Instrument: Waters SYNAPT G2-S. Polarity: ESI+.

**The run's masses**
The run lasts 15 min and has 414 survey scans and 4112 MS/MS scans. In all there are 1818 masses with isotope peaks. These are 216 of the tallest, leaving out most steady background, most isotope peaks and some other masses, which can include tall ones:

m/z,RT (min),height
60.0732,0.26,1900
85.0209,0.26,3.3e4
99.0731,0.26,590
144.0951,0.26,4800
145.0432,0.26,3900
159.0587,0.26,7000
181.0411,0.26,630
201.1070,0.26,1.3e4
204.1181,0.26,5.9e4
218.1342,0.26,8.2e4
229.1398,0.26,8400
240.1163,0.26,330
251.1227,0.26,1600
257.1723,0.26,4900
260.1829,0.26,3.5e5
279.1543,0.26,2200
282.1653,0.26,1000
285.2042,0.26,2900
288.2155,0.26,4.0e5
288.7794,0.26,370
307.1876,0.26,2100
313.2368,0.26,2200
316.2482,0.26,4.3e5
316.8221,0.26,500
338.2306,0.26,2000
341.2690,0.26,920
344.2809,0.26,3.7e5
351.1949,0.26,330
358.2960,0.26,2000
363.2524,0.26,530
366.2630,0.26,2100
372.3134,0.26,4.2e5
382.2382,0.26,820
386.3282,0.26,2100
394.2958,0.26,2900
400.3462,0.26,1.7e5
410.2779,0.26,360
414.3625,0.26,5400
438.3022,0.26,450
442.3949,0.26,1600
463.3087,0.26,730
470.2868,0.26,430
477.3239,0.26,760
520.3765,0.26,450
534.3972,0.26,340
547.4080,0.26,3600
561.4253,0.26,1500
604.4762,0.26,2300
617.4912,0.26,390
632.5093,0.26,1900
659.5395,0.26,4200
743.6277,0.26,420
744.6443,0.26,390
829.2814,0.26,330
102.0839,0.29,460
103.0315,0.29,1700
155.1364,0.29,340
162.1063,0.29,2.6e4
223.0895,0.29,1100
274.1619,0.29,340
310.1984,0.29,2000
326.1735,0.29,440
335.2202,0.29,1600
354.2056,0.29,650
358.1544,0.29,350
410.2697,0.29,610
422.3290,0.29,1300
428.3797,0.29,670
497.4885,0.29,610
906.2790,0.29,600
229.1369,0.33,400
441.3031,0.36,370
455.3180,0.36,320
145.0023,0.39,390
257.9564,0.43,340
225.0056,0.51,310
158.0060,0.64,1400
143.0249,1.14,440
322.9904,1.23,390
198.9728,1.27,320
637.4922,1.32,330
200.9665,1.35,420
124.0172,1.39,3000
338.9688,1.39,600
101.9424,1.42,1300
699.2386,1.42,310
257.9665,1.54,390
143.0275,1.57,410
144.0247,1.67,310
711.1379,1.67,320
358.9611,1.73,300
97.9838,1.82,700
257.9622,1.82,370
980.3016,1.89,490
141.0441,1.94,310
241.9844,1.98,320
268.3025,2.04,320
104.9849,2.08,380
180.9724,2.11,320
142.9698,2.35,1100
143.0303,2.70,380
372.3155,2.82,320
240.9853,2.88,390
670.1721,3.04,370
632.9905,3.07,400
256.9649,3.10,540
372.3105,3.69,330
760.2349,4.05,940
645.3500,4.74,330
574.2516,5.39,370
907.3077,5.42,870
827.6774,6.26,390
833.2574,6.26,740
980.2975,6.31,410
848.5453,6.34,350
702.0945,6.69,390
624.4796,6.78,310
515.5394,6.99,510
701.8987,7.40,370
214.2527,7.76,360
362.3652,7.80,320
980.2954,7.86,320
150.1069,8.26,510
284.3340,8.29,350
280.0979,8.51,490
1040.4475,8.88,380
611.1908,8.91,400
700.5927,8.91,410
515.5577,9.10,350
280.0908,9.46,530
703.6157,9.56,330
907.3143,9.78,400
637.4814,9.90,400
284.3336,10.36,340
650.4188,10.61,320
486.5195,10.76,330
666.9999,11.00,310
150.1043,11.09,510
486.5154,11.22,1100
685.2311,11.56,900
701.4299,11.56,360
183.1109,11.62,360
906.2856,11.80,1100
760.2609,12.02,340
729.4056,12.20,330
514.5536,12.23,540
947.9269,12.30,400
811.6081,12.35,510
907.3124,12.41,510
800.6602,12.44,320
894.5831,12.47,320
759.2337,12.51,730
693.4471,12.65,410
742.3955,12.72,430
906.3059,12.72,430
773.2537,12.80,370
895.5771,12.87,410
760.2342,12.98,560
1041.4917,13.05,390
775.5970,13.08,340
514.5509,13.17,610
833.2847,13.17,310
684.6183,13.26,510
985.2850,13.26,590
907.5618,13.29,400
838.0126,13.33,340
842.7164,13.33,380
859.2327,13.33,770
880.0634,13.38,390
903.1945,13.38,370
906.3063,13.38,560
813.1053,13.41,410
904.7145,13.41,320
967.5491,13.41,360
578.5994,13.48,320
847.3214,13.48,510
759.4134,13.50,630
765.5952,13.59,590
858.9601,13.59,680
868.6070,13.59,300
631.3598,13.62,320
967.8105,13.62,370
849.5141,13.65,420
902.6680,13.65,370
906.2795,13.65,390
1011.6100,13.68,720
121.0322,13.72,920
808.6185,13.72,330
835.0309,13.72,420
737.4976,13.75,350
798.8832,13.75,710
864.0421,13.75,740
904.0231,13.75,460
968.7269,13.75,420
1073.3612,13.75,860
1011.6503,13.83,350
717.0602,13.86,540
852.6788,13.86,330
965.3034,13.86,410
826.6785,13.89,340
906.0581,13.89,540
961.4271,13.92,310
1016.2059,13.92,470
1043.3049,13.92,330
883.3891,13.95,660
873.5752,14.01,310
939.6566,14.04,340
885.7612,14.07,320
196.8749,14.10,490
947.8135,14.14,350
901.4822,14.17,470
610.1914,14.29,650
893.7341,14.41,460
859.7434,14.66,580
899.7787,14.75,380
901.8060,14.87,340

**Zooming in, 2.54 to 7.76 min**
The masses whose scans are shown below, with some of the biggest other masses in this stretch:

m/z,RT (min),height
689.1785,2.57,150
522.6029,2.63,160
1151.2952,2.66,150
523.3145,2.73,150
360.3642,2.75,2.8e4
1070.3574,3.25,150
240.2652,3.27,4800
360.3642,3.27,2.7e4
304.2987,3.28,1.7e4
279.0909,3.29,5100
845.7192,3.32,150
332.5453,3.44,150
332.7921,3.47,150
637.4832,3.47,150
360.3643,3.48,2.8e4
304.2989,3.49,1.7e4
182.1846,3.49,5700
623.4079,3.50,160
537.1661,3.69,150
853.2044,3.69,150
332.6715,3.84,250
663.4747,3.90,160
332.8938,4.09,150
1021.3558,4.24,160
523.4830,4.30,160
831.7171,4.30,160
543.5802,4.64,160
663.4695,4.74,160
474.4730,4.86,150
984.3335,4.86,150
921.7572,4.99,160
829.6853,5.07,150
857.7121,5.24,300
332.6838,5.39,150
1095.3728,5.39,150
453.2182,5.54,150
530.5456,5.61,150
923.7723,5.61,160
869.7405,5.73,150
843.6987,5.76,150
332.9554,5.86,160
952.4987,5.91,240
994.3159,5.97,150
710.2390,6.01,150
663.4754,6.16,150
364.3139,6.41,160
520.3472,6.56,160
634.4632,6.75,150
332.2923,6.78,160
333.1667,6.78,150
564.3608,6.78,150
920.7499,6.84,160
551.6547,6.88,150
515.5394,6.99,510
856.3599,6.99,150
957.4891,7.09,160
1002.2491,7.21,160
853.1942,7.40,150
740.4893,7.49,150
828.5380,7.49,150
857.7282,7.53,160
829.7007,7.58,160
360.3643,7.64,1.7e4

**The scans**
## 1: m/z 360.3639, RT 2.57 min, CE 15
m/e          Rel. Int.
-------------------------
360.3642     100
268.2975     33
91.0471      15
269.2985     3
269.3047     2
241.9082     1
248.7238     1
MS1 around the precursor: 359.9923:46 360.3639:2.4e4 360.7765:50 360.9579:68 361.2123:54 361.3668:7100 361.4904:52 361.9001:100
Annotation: [M]+ of C25H46N; probably Cetalkonium, CCCCCCCCCCCCCCCC[N+](C)(C)Cc1ccccc1 or a near isomer. Likely class: Benzene and substituted derivatives. A better scan would help confirm this.
Assigned peaks:
360.3642 = C25H46N+ (precursor)
268.2975 = C18H38N+ loss of C7H8

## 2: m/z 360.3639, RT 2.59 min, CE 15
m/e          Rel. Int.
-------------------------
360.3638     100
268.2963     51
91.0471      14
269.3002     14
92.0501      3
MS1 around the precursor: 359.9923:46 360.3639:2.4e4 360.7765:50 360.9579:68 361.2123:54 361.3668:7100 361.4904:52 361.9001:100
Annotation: [M]+ of C25H46N; a weak lead is Cetalkonium, CCCCCCCCCCCCCCCC[N+](C)(C)Cc1ccccc1 or something close to it.
Assigned peaks:
360.3638 = C25H46N+ (precursor)
268.2963 = C18H38N+ loss of C7H8

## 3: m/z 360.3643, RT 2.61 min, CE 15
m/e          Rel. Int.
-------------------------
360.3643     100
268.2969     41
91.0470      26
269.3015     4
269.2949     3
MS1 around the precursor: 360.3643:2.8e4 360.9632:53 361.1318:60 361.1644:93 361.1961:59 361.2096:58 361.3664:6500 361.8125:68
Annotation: [M]+ of C25H46N; probably Cetalkonium, CCCCCCCCCCCCCCCC[N+](C)(C)Cc1ccccc1 or a near isomer. Likely class: Benzene and substituted derivatives. A better scan would help confirm this.
Assigned peaks:
360.3643 = C25H46N+ (precursor)
268.2969 = C18H38N+ loss of C7H8

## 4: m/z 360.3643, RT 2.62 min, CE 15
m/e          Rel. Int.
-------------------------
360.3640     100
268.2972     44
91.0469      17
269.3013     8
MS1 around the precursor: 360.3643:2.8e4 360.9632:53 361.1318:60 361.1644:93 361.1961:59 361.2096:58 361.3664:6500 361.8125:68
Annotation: [M]+ of C25H46N; probably Cetalkonium, CCCCCCCCCCCCCCCC[N+](C)(C)Cc1ccccc1 or a near isomer. Likely class: Benzene and substituted derivatives. A better scan would help confirm this.
Assigned peaks:
360.3640 = C25H46N+ (precursor)
268.2972 = C18H38N+ loss of C7H8

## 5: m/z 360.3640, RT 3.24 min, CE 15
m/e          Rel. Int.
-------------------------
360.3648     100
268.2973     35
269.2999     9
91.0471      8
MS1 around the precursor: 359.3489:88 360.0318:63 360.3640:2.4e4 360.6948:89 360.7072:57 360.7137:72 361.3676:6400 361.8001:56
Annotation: [M]+ of C25H46N; a weak lead is Cetalkonium, CCCCCCCCCCCCCCCC[N+](C)(C)Cc1ccccc1 or something close to it.
Assigned peaks:
360.3648 = C25H46N+ (precursor)
268.2973 = C18H38N+ loss of C7H8

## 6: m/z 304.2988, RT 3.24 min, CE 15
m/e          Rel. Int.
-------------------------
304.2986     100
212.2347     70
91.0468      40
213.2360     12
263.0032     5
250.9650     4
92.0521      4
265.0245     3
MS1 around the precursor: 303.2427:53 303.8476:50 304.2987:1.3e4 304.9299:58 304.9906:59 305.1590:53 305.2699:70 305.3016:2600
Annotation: [M]+ of C21H38N: Benzododecinium, CCCCCCCCCCCC[N+](C)(C)Cc1ccccc1, or an isomer much like it. Likely class: Benzene and substituted derivatives. A better scan would help confirm this.
Assigned peaks:
304.2986 = C21H38N+ (precursor)
212.2347 = C14H30N+ loss of C7H8

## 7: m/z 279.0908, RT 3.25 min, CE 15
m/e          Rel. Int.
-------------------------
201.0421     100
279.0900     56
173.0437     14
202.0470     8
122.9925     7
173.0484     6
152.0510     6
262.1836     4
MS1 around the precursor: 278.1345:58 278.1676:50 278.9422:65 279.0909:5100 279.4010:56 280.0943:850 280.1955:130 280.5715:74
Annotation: The ion is C18H16OP+. A better scan would help confirm this. Some main peaks are unassigned, so the spectrum may be mixed.

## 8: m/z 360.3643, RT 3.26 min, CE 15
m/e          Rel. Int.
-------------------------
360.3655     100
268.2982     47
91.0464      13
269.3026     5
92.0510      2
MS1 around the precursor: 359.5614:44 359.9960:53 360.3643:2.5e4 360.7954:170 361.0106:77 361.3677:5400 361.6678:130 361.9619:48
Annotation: [M]+ of C25H46N; a weak lead is Cetalkonium, CCCCCCCCCCCCCCCC[N+](C)(C)Cc1ccccc1 or something close to it.
Assigned peaks:
268.2982 = C18H38N+ loss of C7H8

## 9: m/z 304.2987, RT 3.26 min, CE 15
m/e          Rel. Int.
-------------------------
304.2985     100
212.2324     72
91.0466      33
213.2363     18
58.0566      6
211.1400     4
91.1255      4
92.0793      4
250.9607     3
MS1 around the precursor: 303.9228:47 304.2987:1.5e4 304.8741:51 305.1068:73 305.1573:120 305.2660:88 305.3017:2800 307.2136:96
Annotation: The ion is C21H38N+. A better scan would help confirm this. Some main peaks are unassigned, so the spectrum may be mixed.

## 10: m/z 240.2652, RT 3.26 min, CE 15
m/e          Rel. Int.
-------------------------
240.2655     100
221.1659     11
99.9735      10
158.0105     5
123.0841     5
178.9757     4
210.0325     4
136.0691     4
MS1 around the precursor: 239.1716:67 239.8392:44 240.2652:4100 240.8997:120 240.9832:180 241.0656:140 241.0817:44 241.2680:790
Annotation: The ion is C16H34N+. Possibly formed in the source.

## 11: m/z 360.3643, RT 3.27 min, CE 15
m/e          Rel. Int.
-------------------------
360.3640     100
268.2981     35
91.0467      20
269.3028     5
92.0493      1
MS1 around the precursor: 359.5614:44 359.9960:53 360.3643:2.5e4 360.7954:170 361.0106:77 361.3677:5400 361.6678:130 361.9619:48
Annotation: [M]+ of C25H46N; probably Cetalkonium, CCCCCCCCCCCCCCCC[N+](C)(C)Cc1ccccc1 or a near isomer. A better scan would help confirm this.
Assigned peaks:
360.3640 = C25H46N+ (precursor)
268.2981 = C18H38N+ loss of C7H8

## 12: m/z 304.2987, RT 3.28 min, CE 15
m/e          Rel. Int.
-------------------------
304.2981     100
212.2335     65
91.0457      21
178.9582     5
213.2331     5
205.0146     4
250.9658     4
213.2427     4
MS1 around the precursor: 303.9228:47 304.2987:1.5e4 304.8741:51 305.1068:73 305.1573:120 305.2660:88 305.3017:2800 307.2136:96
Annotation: The ion is C21H38N+. A better scan would help confirm this.

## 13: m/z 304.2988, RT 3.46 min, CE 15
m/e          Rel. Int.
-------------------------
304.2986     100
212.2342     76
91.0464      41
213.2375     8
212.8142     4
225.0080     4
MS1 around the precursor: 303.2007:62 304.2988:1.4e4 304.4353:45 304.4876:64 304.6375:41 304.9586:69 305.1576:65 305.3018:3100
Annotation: [M]+ of C21H38N: Benzododecinium, CCCCCCCCCCCC[N+](C)(C)Cc1ccccc1, or an isomer much like it. A better scan would help confirm this.
Assigned peaks:
304.2986 = C21H38N+ (precursor)
212.2342 = C14H30N+ loss of C7H8

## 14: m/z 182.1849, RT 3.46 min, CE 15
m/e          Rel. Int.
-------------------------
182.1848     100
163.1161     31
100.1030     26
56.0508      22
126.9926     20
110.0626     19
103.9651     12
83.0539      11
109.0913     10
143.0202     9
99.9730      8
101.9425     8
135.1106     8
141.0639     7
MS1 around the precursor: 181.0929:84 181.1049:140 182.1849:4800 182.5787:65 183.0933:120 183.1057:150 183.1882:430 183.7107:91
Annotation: No confident formula. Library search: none.

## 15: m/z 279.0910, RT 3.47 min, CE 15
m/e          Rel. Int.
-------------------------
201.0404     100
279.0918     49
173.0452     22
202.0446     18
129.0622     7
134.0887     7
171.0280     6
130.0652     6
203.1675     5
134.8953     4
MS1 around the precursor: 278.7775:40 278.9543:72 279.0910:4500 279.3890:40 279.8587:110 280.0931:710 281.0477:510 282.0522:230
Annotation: [M+H]+ of C18H15OP, probably Triphenylphosphine oxide, O=P(c1ccccc1)(c1ccccc1)c1ccccc1. Some main peaks are unassigned, so the spectrum may be mixed.

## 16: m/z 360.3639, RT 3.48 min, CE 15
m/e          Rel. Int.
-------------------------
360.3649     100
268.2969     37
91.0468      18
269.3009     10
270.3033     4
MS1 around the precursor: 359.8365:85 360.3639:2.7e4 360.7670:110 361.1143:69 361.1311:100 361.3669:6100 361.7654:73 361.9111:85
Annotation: [M]+ of C25H46N; probably Cetalkonium, CCCCCCCCCCCCCCCC[N+](C)(C)Cc1ccccc1 or a near isomer. A better scan would help confirm this.
Assigned peaks:
360.3649 = C25H46N+ (precursor)
268.2969 = C18H38N+ loss of C7H8

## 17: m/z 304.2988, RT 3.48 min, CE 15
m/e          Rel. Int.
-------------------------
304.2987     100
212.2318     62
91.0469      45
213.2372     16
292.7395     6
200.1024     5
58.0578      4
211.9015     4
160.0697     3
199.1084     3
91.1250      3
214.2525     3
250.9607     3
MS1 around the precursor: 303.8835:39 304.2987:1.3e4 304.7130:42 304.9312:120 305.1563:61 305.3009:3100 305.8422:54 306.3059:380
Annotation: The ion is C21H38N+. A better scan would help confirm this. Some main peaks are unassigned, so the spectrum may be mixed.

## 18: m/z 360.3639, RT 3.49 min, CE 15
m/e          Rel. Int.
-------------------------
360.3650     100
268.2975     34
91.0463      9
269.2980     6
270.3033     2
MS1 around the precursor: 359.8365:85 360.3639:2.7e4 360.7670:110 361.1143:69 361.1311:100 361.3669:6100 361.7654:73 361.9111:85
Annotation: [M]+ of C25H46N; probably Cetalkonium, CCCCCCCCCCCCCCCC[N+](C)(C)Cc1ccccc1 or a near isomer. A better scan would help confirm this.
Assigned peaks:
360.3650 = C25H46N+ (precursor)
268.2975 = C18H38N+ loss of C7H8

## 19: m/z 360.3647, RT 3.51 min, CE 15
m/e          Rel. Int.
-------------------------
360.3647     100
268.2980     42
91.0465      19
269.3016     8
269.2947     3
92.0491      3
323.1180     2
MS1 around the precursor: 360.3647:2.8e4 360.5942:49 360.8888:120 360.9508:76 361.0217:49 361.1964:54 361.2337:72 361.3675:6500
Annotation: [M]+ of C25H46N; probably Cetalkonium, CCCCCCCCCCCCCCCC[N+](C)(C)Cc1ccccc1 or a near isomer. A better scan would help confirm this.
Assigned peaks:
360.3647 = C25H46N+ (precursor)
268.2980 = C18H38N+ loss of C7H8

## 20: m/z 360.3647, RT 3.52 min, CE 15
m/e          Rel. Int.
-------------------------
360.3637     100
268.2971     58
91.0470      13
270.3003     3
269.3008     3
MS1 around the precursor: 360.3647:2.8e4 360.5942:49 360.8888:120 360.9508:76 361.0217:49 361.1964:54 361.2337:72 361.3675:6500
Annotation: [M]+ of C25H46N; a weak lead is Cetalkonium, CCCCCCCCCCCCCCCC[N+](C)(C)Cc1ccccc1 or something close to it.
Assigned peaks:
360.3637 = C25H46N+ (precursor)
268.2971 = C18H38N+ loss of C7H8

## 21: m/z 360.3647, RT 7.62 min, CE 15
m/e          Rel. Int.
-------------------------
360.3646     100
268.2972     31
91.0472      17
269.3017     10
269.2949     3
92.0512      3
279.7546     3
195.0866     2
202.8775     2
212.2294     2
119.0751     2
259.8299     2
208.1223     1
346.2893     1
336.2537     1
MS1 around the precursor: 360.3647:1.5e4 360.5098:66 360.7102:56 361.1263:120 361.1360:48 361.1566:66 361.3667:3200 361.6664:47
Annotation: The ion is C25H46N+. A better scan would help confirm this.
Assigned peaks:
360.3646 = C25H46N+ (precursor)
268.2972 = C18H38N+ loss of C7H8

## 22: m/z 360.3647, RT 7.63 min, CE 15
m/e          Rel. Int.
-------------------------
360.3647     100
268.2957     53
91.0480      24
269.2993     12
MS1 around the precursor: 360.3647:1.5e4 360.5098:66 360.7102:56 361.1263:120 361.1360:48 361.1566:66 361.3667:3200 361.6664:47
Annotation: The ion is C25H46N+. A better scan would help confirm this.
Assigned peaks:
360.3647 = C25H46N+ (precursor)
268.2957 = C18H38N+ loss of C7H8

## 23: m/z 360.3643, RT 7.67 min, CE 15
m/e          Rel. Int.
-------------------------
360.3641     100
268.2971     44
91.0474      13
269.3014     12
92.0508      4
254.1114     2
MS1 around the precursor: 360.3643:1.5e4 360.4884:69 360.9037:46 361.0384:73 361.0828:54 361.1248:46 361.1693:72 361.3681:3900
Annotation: [M]+ of C25H46N; a weak lead is Cetalkonium, CCCCCCCCCCCCCCCC[N+](C)(C)Cc1ccccc1 or something close to it.
Assigned peaks:
360.3641 = C25H46N+ (precursor)
268.2971 = C18H38N+ loss of C7H8

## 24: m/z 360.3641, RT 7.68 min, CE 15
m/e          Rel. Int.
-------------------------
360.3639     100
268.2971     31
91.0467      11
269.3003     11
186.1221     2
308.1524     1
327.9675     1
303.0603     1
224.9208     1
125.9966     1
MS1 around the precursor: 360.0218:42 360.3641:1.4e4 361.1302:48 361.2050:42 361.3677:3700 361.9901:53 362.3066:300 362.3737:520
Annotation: The ion is C25H46N+. Likely class: Benzene and substituted derivatives. A better scan would help confirm this.
Assigned peaks:
360.3639 = C25H46N+ (precursor)
268.2971 = C18H38N+ loss of C7H8

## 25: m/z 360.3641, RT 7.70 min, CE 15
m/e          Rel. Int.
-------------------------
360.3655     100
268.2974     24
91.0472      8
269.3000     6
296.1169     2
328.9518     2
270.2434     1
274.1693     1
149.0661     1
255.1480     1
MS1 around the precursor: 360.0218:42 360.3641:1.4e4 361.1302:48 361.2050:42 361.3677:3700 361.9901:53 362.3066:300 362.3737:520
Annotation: The ion is C25H46N+. Likely class: Benzene and substituted derivatives. A better scan would help confirm this.
Assigned peaks:
268.2974 = C18H38N+ loss of C7H8

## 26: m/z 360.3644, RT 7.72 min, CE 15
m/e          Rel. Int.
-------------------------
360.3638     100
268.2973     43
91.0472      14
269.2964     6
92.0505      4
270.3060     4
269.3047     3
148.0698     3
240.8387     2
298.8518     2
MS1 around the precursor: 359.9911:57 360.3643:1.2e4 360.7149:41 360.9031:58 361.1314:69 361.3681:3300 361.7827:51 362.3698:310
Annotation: [M]+ of C25H46N; a weak lead is Cetalkonium, CCCCCCCCCCCCCCCC[N+](C)(C)Cc1ccccc1 or something close to it.
Assigned peaks:
360.3638 = C25H46N+ (precursor)
268.2973 = C18H38N+ loss of C7H8

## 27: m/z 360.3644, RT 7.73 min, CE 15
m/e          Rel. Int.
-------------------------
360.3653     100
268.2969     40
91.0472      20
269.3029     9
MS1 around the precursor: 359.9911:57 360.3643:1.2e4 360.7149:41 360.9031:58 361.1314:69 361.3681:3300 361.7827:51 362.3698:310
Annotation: The ion is C25H46N+. Likely class: Benzene and substituted derivatives. A better scan would help confirm this.
Assigned peaks:
268.2969 = C18H38N+ loss of C7H8

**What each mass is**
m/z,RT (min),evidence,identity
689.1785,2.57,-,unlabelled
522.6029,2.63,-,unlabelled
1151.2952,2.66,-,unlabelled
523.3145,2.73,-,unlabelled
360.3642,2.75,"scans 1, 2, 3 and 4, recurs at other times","likely Cetalkonium or an isomer, C25H46N [M]+, usually a lab contaminant (perhaps background, or a peak's tail)"
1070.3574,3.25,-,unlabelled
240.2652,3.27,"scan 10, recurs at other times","probably C16H34N+ (perhaps background, or a peak's tail)"
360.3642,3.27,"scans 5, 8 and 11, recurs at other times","likely Cetalkonium or an isomer, C25H46N [M]+, usually a lab contaminant (perhaps background, or a peak's tail)"
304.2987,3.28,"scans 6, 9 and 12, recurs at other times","likely Benzododecinium or an isomer, C21H38N [M]+, usually a lab contaminant (perhaps background, or a peak's tail)"
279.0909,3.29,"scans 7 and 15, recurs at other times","likely Triphenylphosphine oxide, C18H15OP [M+H]+ (the spectrum may be mixed), usually a lab contaminant (perhaps background, or a peak's tail)"
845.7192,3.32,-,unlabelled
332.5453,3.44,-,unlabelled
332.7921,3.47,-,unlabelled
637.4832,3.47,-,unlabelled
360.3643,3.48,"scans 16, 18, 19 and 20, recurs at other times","likely Cetalkonium or an isomer, C25H46N [M]+, usually a lab contaminant (perhaps background, or a peak's tail)"
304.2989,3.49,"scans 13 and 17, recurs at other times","likely Benzododecinium or an isomer, C21H38N [M]+, usually a lab contaminant (perhaps background, or a peak's tail)"
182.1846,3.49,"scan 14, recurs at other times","unlabelled (perhaps background, or a peak's tail)"
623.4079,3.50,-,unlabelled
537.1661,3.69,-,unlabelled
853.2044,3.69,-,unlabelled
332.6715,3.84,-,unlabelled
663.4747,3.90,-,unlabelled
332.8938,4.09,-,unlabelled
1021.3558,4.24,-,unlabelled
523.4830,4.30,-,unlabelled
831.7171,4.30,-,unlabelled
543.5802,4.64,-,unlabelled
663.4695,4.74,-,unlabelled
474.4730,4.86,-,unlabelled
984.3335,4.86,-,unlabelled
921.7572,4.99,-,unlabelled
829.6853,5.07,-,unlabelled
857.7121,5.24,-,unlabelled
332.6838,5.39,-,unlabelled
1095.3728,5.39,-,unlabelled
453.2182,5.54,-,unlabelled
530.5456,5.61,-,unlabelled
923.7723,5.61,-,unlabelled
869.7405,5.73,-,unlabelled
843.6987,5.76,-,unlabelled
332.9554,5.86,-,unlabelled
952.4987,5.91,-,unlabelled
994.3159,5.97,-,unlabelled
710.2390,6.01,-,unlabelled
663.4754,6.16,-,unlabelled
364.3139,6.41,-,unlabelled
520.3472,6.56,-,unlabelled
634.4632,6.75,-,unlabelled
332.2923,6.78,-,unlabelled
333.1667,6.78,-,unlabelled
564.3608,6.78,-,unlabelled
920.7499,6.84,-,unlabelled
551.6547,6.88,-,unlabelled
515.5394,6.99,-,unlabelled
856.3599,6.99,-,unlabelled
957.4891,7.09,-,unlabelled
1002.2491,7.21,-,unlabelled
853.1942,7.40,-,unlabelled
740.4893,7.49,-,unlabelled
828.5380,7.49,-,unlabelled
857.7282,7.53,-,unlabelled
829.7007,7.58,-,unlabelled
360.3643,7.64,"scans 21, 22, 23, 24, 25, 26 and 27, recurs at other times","tentatively Cetalkonium or an isomer, C25H46N [M]+, usually a lab contaminant (perhaps background, or a peak's tail)"